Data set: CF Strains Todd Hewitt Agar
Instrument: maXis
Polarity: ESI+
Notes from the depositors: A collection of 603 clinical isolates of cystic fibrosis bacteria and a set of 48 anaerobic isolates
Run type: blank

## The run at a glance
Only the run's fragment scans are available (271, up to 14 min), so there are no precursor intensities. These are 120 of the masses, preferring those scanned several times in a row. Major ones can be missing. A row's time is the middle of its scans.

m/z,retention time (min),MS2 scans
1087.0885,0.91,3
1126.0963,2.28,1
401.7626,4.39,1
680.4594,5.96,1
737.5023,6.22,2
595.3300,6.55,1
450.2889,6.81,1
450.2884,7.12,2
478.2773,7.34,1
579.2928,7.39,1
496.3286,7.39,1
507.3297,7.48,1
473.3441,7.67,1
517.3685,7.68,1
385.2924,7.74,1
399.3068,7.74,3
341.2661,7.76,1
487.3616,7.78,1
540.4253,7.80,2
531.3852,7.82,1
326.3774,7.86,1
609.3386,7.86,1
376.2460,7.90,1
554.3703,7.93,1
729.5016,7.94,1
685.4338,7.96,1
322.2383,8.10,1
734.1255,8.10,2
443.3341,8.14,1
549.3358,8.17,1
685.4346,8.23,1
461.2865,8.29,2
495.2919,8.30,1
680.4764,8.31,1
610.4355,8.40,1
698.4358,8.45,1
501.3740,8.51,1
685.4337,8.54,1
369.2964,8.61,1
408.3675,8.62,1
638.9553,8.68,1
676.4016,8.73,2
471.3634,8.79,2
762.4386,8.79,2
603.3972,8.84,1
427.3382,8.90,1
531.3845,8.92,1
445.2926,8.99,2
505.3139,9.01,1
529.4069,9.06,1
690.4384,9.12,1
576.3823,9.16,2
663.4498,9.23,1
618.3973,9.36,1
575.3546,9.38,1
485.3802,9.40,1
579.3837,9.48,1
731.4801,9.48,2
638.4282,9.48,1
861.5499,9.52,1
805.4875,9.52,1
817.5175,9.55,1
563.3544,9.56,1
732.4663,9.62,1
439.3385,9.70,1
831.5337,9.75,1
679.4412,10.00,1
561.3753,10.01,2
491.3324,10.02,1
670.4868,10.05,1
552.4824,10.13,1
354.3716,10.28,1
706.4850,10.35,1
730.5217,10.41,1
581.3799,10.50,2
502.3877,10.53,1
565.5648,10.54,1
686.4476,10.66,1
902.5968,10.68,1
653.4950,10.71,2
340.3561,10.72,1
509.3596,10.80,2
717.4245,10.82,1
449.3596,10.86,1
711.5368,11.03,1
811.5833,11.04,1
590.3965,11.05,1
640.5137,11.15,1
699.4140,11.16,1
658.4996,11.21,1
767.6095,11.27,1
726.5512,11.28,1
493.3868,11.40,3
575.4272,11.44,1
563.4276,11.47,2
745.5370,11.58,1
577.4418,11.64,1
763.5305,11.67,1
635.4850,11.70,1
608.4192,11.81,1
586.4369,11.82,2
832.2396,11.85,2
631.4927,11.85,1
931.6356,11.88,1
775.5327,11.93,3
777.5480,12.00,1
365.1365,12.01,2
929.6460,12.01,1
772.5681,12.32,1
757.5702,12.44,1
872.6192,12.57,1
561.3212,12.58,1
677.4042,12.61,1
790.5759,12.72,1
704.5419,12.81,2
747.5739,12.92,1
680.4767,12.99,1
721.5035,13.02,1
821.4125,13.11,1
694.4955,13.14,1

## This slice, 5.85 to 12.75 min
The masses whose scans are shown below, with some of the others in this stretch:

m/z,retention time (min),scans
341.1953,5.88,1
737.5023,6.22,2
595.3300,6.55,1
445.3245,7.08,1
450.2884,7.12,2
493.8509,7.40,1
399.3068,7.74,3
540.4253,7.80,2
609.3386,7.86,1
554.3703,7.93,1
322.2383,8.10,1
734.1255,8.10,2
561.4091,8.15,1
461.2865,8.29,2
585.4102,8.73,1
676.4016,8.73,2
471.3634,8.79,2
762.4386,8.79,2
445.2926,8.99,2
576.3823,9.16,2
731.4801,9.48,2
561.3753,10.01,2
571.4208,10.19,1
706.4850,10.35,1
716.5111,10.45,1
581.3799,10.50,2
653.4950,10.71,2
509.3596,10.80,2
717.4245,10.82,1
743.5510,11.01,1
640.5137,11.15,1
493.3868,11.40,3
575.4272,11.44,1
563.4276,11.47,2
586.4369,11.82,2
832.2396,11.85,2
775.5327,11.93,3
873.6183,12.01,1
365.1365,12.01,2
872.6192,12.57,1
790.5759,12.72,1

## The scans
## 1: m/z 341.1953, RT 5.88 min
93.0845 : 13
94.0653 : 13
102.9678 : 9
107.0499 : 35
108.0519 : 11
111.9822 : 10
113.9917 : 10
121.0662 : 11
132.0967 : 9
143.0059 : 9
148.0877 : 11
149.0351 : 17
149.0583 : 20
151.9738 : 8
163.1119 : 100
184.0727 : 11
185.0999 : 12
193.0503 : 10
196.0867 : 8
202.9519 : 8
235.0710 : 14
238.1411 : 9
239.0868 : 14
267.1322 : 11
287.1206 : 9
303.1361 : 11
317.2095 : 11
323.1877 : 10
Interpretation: Low-mass fragments fit 107.0499 C7H7O+, 94.0653 C6H8N+.

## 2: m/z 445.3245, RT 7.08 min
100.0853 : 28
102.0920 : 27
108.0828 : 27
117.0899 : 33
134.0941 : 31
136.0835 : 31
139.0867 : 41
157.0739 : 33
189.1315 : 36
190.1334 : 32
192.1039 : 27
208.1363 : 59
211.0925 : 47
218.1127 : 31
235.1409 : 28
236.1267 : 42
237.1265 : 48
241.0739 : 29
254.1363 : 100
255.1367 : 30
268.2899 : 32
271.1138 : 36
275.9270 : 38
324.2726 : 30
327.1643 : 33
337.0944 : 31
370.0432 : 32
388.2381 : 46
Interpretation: Low-mass fragments fit 102.0920 C5H12NO+, 100.0853 C4H10N3+.

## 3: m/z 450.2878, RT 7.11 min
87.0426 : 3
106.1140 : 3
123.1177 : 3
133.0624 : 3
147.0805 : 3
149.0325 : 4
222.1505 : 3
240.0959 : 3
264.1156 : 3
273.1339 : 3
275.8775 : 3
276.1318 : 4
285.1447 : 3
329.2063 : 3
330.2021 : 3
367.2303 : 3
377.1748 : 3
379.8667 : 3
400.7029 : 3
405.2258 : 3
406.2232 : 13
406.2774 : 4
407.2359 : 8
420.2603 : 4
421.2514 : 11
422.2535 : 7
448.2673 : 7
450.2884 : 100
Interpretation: Mass differences fit C2H4 to 422.2535. Low-mass fragments fit 123.1177 C9H15+, 87.0426 C4H7O2+.

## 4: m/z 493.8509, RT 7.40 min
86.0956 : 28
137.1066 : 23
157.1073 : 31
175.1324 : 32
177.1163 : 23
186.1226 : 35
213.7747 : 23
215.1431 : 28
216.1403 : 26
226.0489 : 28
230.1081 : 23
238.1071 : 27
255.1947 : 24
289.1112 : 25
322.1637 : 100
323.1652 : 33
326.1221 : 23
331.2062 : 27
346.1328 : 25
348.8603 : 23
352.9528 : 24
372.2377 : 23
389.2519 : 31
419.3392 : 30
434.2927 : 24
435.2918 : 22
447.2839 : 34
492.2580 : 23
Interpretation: Low-mass fragments fit 137.1066 C8H13N2+, 86.0956 C5H12N+. Often a marker: 86.0956 (leucine or isoleucine immonium); isomers are possible.

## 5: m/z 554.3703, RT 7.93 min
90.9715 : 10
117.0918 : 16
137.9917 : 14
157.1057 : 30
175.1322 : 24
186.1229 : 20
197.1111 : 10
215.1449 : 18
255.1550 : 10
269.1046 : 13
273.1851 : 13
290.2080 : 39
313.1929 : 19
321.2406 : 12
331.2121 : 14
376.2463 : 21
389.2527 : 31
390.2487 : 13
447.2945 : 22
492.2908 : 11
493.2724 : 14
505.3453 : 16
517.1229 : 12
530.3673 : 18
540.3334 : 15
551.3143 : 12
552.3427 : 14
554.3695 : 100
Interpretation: Low-mass fragments fit 117.0918 C6H13O2+.

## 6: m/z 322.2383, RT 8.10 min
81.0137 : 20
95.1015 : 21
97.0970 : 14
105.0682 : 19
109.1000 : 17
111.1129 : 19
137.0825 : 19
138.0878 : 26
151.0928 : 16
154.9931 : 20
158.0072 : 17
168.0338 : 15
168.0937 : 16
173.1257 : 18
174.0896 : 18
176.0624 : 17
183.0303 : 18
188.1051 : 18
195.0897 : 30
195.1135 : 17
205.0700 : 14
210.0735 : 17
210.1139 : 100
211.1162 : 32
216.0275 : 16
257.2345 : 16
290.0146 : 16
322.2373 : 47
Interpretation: Likely formula C19H31NO3 ([M+H]+, ion C19H32NO3+). Some main peaks are unassigned, so the spectrum may be mixed.

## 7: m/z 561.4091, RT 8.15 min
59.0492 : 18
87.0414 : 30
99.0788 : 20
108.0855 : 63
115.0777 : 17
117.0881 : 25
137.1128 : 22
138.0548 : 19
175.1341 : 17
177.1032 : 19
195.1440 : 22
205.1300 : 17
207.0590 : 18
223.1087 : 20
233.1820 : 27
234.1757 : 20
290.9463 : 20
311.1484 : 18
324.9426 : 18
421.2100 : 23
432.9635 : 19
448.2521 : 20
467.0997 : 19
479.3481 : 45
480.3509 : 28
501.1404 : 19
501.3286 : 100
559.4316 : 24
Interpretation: Low-mass fragments fit 59.0492 C3H7O+.

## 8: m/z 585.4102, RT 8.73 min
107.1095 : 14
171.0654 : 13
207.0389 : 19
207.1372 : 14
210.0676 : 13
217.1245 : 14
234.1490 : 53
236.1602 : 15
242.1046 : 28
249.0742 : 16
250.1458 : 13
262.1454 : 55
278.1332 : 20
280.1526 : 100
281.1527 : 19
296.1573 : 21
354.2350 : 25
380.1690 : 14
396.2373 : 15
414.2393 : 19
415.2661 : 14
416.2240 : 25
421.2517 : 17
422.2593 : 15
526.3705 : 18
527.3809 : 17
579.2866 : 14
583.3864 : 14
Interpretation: Ranked ion formulas (unconfirmed): C31H57N2O8+, score 0.11.

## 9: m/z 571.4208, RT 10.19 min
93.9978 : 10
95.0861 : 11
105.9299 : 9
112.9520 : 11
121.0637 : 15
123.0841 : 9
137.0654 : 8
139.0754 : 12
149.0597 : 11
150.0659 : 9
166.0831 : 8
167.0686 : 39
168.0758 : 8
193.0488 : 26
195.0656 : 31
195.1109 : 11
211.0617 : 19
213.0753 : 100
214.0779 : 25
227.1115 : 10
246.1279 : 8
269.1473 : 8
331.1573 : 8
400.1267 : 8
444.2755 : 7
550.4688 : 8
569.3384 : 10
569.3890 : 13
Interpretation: Ion formula probably C32H59O8+. This ion alone may not settle the call.
Annotated peaks: 95.0861 = C7H11+ | 121.0637 = C8H9O+ | 139.0754 = C8H11O2+ | 149.0597 = C9H9O2+ | 167.0686 = C9H11O3+ | 193.0488 = C10H9O4+ | 195.0656 = C10H11O4+ | 213.0753 = C10H13O5+ | 227.1115 = C8H19O7+

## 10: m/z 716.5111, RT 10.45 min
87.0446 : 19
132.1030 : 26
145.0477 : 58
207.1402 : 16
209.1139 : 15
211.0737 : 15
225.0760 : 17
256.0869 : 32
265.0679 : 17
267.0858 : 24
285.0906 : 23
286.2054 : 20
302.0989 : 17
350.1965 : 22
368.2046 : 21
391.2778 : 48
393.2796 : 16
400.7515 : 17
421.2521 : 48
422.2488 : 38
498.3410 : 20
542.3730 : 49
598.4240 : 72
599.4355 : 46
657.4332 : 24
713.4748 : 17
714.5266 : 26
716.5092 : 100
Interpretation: Mass differences fit C3H9N to 657.4332. Low-mass fragments fit 87.0446 C4H7O2+.

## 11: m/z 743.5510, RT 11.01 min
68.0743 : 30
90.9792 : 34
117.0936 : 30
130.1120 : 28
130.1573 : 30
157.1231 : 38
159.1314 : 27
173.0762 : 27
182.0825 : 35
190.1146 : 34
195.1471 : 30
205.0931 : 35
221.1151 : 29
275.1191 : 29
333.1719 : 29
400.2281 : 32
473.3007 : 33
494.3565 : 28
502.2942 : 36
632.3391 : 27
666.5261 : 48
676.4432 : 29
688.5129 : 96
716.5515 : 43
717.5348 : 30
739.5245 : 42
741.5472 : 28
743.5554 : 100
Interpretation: Low-mass fragments fit 157.1231 C9H17O2+, 130.1573 C8H20N+.

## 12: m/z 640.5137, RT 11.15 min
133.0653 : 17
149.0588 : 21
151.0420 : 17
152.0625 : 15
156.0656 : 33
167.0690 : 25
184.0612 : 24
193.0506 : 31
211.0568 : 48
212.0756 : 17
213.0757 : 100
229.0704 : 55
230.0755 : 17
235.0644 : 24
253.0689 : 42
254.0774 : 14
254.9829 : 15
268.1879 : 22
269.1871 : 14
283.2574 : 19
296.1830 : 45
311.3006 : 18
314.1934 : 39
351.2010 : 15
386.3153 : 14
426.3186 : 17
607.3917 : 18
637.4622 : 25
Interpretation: Ion formula probably C37H70NO7+.
Annotated peaks: 133.0653 = C9H9O+ | 149.0588 = C9H9O2+ | 156.0656 = C7H10NO3+ | 167.0690 = C9H11O3+ | 184.0612 = C8H10NO4+ | 212.0756 = C6H14NO7+ | 213.0757 = C10H13O5+ | 229.0704 = C10H13O6+ | 253.0689 = C12H13O6+ | 268.1879 = C15H26NO3+ | 269.1871 = C19H25O+ | 296.1830 = C16H26NO4+ | 314.1934 = C16H28NO5+ | 426.3186 = C24H44NO5+

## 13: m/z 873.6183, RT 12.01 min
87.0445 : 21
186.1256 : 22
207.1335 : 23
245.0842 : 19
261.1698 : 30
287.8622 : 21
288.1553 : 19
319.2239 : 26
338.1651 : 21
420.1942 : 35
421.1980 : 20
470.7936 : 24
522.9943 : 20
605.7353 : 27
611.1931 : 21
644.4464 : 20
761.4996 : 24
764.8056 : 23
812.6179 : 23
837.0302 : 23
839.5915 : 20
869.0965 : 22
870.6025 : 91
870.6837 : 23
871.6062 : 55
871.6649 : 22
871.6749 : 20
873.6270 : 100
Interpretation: Low-mass fragments fit 87.0445 C4H7O2+.

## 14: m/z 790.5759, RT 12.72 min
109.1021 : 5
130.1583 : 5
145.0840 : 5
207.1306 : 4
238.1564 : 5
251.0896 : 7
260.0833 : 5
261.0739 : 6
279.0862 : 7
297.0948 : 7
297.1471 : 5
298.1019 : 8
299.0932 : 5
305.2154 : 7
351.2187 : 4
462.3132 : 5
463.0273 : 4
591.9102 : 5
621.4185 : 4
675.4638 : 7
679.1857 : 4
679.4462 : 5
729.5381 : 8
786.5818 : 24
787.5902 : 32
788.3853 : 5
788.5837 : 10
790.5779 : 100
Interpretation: Low-mass fragments fit 130.1583 C8H20N+, 109.1021 C8H13+.

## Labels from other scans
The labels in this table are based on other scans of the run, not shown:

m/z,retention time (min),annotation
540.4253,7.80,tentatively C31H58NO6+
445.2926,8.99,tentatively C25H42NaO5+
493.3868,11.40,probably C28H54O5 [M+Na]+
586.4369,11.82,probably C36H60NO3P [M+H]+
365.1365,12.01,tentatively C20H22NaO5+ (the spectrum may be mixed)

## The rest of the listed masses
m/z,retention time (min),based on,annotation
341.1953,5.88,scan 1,no label
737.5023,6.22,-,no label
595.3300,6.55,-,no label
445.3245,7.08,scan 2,no label
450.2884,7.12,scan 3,no label
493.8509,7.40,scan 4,no label
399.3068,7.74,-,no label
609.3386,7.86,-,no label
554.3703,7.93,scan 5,no label
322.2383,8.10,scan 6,probably C19H31NO3 [M+H]+ (the spectrum may be mixed)
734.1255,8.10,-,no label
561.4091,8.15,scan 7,no label
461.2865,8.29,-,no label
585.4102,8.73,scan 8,no label
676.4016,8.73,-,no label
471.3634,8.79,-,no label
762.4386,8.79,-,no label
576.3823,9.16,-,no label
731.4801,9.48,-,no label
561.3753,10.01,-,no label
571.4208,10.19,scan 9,tentatively C32H59O8+
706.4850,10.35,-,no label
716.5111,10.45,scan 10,no label
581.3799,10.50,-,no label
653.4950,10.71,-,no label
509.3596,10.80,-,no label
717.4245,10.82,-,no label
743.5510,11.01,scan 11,no label
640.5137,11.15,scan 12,tentatively C37H70NO7+
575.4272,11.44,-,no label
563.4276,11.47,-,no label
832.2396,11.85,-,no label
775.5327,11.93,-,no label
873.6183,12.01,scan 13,no label
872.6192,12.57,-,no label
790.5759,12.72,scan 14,no label